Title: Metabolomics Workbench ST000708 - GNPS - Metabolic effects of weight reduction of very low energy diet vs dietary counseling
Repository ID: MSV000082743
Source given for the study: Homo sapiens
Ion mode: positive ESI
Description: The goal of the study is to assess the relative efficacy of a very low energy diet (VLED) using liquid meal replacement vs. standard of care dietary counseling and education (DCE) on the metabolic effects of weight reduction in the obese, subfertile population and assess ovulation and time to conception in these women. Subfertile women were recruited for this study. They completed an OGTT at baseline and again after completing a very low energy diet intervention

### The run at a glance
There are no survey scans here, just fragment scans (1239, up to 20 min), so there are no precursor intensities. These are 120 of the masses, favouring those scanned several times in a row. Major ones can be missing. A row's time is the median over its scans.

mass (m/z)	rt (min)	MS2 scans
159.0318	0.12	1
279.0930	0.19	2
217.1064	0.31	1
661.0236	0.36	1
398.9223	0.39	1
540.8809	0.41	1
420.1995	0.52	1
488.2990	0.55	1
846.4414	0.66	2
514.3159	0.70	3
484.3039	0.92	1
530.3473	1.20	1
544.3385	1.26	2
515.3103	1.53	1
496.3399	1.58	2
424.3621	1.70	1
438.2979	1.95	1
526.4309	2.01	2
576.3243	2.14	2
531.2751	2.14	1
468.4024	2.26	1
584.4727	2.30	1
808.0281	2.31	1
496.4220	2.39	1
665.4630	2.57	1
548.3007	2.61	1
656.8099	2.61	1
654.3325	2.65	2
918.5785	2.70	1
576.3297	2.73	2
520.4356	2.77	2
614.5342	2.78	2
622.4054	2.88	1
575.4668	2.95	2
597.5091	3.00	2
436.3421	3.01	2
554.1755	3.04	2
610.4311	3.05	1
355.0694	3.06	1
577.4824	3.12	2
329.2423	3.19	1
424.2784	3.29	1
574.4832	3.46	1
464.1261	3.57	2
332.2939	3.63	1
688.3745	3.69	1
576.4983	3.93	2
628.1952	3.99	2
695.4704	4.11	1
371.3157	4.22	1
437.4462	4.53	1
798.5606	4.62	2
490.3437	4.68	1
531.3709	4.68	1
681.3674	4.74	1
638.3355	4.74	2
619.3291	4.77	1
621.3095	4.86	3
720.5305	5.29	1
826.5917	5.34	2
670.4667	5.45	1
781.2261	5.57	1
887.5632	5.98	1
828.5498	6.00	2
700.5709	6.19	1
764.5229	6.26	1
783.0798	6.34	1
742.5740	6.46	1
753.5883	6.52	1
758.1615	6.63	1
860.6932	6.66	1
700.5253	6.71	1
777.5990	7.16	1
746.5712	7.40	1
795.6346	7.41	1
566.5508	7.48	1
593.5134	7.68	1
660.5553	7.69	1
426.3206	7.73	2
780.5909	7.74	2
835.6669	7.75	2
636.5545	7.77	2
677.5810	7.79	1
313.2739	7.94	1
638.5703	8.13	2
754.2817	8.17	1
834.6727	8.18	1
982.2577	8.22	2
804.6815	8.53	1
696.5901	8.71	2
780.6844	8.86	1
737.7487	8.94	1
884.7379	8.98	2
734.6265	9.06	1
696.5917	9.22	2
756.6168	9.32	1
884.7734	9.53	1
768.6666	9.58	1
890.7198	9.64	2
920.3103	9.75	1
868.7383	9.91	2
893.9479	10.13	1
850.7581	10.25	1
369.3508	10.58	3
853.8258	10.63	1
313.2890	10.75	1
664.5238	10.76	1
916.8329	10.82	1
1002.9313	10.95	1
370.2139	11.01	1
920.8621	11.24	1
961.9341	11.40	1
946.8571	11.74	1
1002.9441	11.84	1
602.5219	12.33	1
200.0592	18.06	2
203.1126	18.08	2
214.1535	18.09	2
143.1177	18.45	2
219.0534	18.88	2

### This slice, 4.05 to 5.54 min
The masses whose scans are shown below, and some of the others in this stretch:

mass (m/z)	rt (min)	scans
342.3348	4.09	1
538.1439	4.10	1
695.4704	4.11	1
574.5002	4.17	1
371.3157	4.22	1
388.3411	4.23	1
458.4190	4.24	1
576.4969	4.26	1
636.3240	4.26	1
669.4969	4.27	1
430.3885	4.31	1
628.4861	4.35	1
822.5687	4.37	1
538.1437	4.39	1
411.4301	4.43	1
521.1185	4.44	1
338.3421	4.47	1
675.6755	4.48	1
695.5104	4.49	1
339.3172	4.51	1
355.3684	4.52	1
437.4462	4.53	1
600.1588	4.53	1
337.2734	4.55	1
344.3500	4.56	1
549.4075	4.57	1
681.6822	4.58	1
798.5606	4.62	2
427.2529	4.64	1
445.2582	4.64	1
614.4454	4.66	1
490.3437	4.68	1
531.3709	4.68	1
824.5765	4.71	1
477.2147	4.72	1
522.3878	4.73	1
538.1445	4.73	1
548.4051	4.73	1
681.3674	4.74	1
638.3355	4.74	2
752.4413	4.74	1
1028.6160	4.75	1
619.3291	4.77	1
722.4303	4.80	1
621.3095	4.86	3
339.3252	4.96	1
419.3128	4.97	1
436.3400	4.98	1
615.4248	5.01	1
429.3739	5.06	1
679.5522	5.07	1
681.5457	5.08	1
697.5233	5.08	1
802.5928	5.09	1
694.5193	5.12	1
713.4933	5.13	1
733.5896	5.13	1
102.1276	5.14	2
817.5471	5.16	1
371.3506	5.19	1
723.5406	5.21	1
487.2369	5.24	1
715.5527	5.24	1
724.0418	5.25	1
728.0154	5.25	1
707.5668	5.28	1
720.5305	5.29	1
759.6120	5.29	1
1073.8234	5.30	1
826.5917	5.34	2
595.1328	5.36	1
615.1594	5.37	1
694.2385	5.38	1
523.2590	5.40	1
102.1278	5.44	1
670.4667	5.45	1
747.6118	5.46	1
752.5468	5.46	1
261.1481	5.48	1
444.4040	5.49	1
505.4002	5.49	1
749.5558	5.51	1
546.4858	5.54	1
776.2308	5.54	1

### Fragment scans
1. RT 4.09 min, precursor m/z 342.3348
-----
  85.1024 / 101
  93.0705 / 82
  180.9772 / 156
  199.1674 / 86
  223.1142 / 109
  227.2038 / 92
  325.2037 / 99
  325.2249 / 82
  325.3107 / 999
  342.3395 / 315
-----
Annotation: Tentative composition C21H44NO2+. (p = 0.54).
Peak formulas, by exact mass:
93.0705 C7H9+
325.3107 C21H41O2+
342.3395 precursor

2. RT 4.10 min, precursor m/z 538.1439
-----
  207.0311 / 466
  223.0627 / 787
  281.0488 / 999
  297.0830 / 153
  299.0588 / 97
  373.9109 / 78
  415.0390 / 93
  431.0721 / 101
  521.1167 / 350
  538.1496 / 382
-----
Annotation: Likely siloxane background ion. (p = 0.95)

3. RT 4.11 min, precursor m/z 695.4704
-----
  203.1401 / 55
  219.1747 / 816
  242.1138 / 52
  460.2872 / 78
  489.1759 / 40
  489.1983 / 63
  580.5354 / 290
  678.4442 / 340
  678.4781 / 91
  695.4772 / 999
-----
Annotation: Tentative composition C40H63N4O6+. (p = 0.67).
Peak formulas, by exact mass:
203.1401 C9H19N2O3+
219.1747 C15H23O+
242.1138 C10H16N3O4+
460.2872 C30H38NO3+
678.4442 C40H60N3O6+
695.4772 precursor

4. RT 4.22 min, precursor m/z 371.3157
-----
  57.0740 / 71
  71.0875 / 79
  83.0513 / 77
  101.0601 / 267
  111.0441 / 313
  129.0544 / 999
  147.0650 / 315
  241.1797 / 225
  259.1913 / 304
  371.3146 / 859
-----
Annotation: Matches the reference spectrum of Di(2-ethylhexyl) adipate. Formula C22H42O4, ion [M+H]+, structure CCCCC(CC)COC(=O)CCCCC(=O)OCC(CC)CCCC.
Peak formulas, by exact mass:
101.0601 C5H9O2+
111.0441 C6H7O2+
129.0544 C6H9O3+
147.0650 C6H11O4+
241.1797 C14H25O3+ (piece *C(=O)CCCCC(=O)OCC(CC)CCCC)
259.1913 C14H27O4+ (piece *OC(=O)CCCCC(=O)OCC(CC)CCCC)
371.3146 precursor

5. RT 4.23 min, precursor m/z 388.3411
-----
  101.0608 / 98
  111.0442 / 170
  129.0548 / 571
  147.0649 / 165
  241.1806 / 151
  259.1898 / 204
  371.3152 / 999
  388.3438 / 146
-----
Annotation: Elutes with scan 4, and together they fit one molecule, C22H42O4, as [M+H]+ there and [M+NH4]+ here. The ion is then C22H46NO4+.
Peak formulas, by exact mass:
111.0442 C6H7O2+
129.0548 C6H9O3+
147.0649 C6H11O4+
259.1898 C14H27O4+
371.3152 C22H43O4+
388.3438 precursor

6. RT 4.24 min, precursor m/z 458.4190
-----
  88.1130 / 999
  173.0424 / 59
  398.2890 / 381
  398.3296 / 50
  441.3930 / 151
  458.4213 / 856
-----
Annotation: Neutral losses: NH3 to 441.3930. Fragments with one fitting formula: 88.1130 C5H14N+.

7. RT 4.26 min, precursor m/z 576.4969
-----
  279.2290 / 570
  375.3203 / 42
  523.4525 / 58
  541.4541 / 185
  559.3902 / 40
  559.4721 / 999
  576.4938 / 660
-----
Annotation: Tentative composition C36H66NO4+. The call may need more than this one scan. (p = 0.55).
Peak formulas, by exact mass:
523.4525 C36H59O2+
559.4721 C36H63O4+
576.4938 precursor

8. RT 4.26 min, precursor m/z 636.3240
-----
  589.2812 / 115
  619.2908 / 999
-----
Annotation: Not annotated.

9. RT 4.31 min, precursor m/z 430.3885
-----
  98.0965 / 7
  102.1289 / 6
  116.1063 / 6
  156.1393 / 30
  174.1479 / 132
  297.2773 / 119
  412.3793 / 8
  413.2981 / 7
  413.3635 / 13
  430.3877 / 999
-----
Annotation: Ion formula C25H52NO4+; adduct and structure open. (p = 1.00). Likely class: Fatty Acyls.
Peak formulas, by exact mass:
98.0965 C6H12N+
116.1063 C6H14NO+
174.1479 C9H20NO2+
297.2773 C19H37O2+
412.3793 C25H50NO3+
413.3635 C25H49O4+
430.3877 precursor

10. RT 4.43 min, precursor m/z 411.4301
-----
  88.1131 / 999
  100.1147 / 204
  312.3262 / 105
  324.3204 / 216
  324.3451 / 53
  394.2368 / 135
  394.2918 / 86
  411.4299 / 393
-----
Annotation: Tentative composition C26H55N2O+. (p = 0.72). Likely class: Fatty Acyls.
Peak formulas, by exact mass:
88.1131 C5H14N+
312.3262 C20H42NO+
411.4299 precursor
Possible structures for C26H55N2O [M]+ (probability):
dimethyl-[3-(octadecanoylamino)propyl]-propylazanium, CCCCCCCCCCCCCCCCCC(=O)NCCC[N+](C)(C)CCC (0.11)
diethyl-methyl-[3-(octadecanoylamino)propyl]azanium, CCCCCCCCCCCCCCCCCC(=O)NCCC[N+](C)(CC)CC (0.09)
none of these (0.80)

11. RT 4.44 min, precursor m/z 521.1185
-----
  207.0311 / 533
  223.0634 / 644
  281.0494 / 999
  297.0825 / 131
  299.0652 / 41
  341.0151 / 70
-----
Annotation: Likely siloxane background ion. (p = 0.95)

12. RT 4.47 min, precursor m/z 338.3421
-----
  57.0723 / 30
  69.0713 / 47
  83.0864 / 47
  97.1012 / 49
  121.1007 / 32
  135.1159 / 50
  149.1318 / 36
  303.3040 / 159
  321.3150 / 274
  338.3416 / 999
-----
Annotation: Ion formula C22H44NO+; adduct and structure open. (p = 1.00).
Peak formulas, by exact mass:
83.0864 C6H11+
97.1012 C7H13+
121.1007 C9H13+
135.1159 C10H15+
149.1318 C11H17+
303.3040 C22H39+
321.3150 C22H41O+
338.3416 precursor

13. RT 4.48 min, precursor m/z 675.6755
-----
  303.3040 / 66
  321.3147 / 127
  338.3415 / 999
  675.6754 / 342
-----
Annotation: Ion formula C44H87N2O2+; adduct and structure open. (p = 0.98).
Peak formulas, by exact mass:
303.3040 C22H39+
321.3147 C22H41O+
338.3415 C22H44NO+
675.6754 precursor

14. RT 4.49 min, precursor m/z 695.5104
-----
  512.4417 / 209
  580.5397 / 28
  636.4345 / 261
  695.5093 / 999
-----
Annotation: C37H73N2NaO6P+; most likely C37H73N2O6P as [M+Na]+. No structure assigned. (p = 0.98).
Peak formulas, by exact mass:
512.4417 C32H59NNaO2+
636.4345 C34H64NNaO6P+
695.5093 precursor

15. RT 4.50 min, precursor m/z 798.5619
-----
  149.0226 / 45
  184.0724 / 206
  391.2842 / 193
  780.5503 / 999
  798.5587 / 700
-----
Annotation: C44H81NO9P+; most likely C44H80NO9P as [M+H]+. No structure assigned. (p = 0.91).
Peak formulas, by exact mass:
149.0226 C8H5O3+
184.0724 C5H15NO4P+
391.2842 C24H39O4+
780.5503 C44H79NO8P+
798.5587 precursor

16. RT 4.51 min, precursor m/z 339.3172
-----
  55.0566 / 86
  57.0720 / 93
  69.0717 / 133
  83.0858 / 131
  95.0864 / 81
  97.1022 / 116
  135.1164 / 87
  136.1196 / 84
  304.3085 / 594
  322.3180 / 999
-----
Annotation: Fragments with one fitting formula: 135.1164 C10H15+, 95.0864 C7H11+, 83.0858 C6H11+.

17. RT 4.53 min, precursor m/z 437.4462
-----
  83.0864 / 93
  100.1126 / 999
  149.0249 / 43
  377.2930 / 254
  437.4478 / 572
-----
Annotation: C28H57N2O+; most likely C28H56N2O as [M+H]+. No structure assigned. (p = 0.96).
Peak formulas, by exact mass:
83.0864 C6H11+
100.1126 C6H14N+
437.4478 precursor

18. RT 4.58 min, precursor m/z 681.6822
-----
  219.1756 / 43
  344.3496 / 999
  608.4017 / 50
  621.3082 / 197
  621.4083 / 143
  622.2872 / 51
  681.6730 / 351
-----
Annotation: Tentative formulas, best first: C43H89N2O3+, score 0.12.

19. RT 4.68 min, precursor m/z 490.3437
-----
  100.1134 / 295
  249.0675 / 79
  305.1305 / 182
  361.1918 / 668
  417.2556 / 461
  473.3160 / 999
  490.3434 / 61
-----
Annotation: Tentative composition C29H49NO3P+. (p = 0.64).
Peak formulas, by exact mass:
249.0675 C13H14O3P+
305.1305 C17H22O3P+
361.1918 C21H30O3P+
417.2556 C25H38O3P+
473.3160 C29H46O3P+
490.3434 precursor

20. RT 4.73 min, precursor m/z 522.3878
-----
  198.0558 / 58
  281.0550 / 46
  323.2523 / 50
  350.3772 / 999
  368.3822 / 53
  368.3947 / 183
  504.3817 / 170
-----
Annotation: A weak lead: LPE O-22:1, C27H56NO6P, [M+H]+. A better scan would help confirm this. (p = 0.65).
Peak formulas, by exact mass:
350.3772 C24H48N+
504.3817 C27H55NO5P+

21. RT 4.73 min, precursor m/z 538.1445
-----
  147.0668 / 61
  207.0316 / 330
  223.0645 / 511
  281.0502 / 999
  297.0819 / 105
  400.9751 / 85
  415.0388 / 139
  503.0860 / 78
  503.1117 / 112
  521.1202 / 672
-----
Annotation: Likely siloxane background ion. (p = 0.95)

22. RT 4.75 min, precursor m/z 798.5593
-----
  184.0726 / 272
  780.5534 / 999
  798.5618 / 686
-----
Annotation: A weak lead: PC 36:4;O, C44H80NO9P, [M+H]+. A better scan would help confirm this. (p = 0.69).
Peak formulas, by exact mass:
184.0726 C5H15NO4P+
780.5534 C44H79NO8P+
798.5618 precursor

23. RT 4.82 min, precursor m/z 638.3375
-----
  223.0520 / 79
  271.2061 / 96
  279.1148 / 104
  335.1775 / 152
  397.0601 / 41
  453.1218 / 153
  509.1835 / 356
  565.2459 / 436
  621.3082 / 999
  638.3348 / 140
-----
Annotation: Tentative composition C33H54NO7P2+. (p = 0.59).
Peak formulas, by exact mass:
223.0520 C11H12O3P+
271.2061 C19H27O+
397.0601 C17H19O7P2+
453.1218 C21H27O7P2+
509.1835 C25H35O7P2+
565.2459 C29H43O7P2+
621.3082 C33H51O7P2+
638.3348 precursor
Possible structures for C33H50O7P2 [M+NH4]+ (probability):
CC(C)(C)c1ccc(OP2OCC3(CO2)COP(=O)(Oc2ccc(C(C)(C)C)cc2C(C)(C)C)OC3)c(C(C)(C)C)c1 (0.39)
none of these (0.61)

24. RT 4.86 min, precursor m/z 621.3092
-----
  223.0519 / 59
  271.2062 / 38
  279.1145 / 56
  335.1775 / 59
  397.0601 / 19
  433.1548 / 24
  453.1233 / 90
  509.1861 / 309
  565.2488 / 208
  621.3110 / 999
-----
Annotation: C33H51O7P2+; most likely C33H50O7P2 as [M+H]+. No structure assigned. (p = 0.94). Likely class: Benzene and substituted derivatives.
Peak formulas, by exact mass:
223.0519 C11H12O3P+
271.2062 C19H27O+
279.1145 C15H20O3P+
397.0601 C17H19O7P2+
433.1548 C19H31O7P2+
453.1233 C21H27O7P2+
509.1861 C25H35O7P2+
565.2488 C29H43O7P2+
621.3110 precursor

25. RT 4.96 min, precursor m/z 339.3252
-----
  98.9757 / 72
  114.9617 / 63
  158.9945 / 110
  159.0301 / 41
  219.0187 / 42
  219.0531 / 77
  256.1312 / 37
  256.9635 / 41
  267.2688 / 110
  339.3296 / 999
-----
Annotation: Unassigned.

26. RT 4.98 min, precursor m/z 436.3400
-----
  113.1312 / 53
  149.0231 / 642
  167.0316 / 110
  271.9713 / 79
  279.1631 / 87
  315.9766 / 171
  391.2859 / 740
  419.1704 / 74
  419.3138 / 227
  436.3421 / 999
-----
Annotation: C26H46NO4+; most likely C26H42O4 as [M+NH4]+. No structure assigned. (p = 0.91). Likely class: Benzene and substituted derivatives.
Peak formulas, by exact mass:
113.1312 C8H17+
149.0231 C8H5O3+
391.2859 C24H39O4+
419.3138 C26H43O4+
436.3421 precursor

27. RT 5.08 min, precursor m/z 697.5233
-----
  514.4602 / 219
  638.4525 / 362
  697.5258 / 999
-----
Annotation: Lipid SM 32:1;O2 (C37H75N2O6P, [M+Na]+); chains and positions are not fixed. (p = 0.96).
Peak formulas, by exact mass:
638.4525 C34H66NNaO6P+
697.5258 precursor

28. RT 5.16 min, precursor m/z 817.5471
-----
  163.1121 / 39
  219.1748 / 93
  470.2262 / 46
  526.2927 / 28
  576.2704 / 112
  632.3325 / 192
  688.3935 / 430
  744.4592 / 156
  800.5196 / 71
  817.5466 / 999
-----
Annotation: Neutral losses: NH3 to 800.5196. Fragments with one fitting formula: 163.1121 C11H15O+.

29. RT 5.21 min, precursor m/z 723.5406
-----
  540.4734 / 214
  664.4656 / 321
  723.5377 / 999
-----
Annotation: C39H77N2NaO6P+; most likely C39H77N2O6P as [M+Na]+. No structure assigned. (p = 0.97). Likely class: Sphingolipids.
Peak formulas, by exact mass:
664.4656 C36H68NNaO6P+
723.5377 precursor

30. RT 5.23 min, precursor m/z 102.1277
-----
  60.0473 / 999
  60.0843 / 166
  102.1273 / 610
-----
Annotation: Tentative composition C6H16N+.

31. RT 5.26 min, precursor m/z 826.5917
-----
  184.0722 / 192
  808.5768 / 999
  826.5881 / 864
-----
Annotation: Tentative composition C46H85NO9P+. Another ion of the same compound would help confirm this.

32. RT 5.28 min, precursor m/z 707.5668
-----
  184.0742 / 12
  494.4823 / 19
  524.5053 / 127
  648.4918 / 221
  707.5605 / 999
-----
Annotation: Neutral losses: C3H9N to 648.4918. Tentative formulas, best first: C38H80N2O7P+, score 0.16.

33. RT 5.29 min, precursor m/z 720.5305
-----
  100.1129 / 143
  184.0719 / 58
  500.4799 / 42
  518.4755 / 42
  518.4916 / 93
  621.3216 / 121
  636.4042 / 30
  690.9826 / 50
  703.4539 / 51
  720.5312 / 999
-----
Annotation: Fragments with one fitting formula: 100.1129 C6H14N+.

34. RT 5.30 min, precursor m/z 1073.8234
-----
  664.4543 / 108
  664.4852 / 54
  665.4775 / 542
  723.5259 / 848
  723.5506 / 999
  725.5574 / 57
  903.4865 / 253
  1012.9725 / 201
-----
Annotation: Tentative composition C63H114N2O9P+. (p = 0.59).
Peak formulas, by exact mass:
664.4543 C34H67NO9P+

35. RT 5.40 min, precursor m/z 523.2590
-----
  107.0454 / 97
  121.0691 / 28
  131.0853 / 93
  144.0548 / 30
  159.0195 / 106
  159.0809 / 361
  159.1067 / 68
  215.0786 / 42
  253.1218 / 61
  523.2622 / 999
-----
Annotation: Fragments with one fitting formula: 144.0548 C8H6N3+, 131.0853 C10H11+.

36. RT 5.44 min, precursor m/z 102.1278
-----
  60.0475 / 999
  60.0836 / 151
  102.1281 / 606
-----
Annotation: Tentative composition C6H16N+. May be an in-source fragment. Much of the strong signal is not assigned to this ion.

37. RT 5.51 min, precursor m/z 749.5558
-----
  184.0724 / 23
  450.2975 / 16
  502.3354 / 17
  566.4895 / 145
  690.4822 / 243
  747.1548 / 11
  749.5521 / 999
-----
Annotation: C41H79N2NaO6P+; most likely C41H79N2O6P as [M+Na]+. No structure assigned. (p = 0.99). Likely class: Sphingolipids.
Peak formulas, by exact mass:
690.4822 C38H70NNaO6P+
749.5521 precursor

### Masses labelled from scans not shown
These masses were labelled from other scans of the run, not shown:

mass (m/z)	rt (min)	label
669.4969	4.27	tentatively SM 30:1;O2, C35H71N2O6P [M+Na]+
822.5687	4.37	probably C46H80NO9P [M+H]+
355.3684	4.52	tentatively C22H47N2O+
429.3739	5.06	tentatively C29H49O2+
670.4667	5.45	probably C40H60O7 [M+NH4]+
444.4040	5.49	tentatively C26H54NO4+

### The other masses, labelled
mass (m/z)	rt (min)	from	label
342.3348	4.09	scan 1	tentatively C21H44NO2+
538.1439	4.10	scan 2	probably a siloxane background ion
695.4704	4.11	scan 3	tentatively C40H63N4O6+
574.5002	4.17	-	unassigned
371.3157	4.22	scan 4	putatively Di(2-ethylhexyl) adipate, C22H42O4 [M+H]+, usually a lab contaminant
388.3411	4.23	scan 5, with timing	probably [M+NH4]+ of the molecule that gives 371.3157 (putatively Di(2-ethylhexyl) adipate), usually a lab contaminant
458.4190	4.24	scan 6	unassigned
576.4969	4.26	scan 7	tentatively C36H66NO4+
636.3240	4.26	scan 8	unassigned
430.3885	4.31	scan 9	C25H52NO4+
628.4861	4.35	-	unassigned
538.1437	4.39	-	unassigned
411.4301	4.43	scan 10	tentatively C26H55N2O+
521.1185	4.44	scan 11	probably a siloxane background ion
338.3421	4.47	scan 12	C22H44NO+
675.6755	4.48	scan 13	C44H87N2O2+
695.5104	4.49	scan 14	probably C37H73N2O6P [M+Na]+
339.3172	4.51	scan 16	unassigned
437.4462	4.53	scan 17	probably C28H56N2O [M+H]+
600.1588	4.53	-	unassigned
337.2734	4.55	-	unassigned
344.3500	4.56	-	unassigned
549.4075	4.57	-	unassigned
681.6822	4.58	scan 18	unassigned
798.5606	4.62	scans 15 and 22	tentatively PC 36:4;O, C44H80NO9P [M+H]+
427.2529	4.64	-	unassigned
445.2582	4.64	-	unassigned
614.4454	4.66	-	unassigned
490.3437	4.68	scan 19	tentatively C29H49NO3P+
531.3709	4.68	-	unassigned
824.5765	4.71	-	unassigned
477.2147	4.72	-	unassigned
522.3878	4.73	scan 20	tentatively LPE O-22:1, C27H56NO6P [M+H]+
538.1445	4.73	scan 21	probably a siloxane background ion
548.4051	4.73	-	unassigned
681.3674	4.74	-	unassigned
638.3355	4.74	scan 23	tentatively C33H54NO7P2+
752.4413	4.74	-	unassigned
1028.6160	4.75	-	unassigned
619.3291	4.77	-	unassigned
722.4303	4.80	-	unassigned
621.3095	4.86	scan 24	probably C33H50O7P2 [M+H]+
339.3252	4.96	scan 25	unassigned
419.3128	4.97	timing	probably [M+H]+ of the molecule that gives 436.3400 (C26H42O4)
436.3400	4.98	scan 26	probably C26H42O4 [M+NH4]+
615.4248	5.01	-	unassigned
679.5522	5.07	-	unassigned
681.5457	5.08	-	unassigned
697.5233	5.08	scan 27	SM 32:1;O2, C37H75N2O6P [M+Na]+
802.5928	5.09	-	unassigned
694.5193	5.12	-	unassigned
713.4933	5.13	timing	probably [M+K]+ of the molecule that gives 697.5233 (SM 32:1;O2)
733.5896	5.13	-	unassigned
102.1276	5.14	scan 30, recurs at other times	tentatively C6H16N+ (perhaps background, or a peak's tail)
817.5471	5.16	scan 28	unassigned
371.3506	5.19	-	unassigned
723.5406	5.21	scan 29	probably C39H77N2O6P [M+Na]+
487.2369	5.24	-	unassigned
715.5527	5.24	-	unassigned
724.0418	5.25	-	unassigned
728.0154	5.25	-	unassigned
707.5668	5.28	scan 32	unassigned
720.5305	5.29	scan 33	unassigned
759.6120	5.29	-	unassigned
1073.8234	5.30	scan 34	tentatively C63H114N2O9P+
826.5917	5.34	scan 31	tentatively C46H85NO9P+
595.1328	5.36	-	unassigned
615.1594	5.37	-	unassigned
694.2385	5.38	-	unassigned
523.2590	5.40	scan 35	unassigned
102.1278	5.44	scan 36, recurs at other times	tentatively C6H16N+ (the spectrum may be mixed) (perhaps background, or a peak's tail)
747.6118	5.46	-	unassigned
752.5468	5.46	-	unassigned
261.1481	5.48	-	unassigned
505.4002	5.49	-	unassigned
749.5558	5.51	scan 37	probably C41H79N2O6P [M+Na]+
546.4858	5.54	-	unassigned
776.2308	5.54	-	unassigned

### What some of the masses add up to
- At 4.22 min, 2 masses probably come from one molecule, putatively Di(2-ethylhexyl) adipate (C22H42O4), usually a lab contaminant: 371.3157 [M+H]+ and 388.3411 [M+NH4]+.
- At 4.98 min, 2 masses probably come from one molecule, C26H42O4: 436.3400 [M+NH4]+ and 419.3128 [M+H]+.
- At 5.08 min, 2 masses probably come from one molecule, SM 32:1;O2 (C37H75N2O6P): 697.5233 [M+Na]+ and 713.4933 [M+K]+.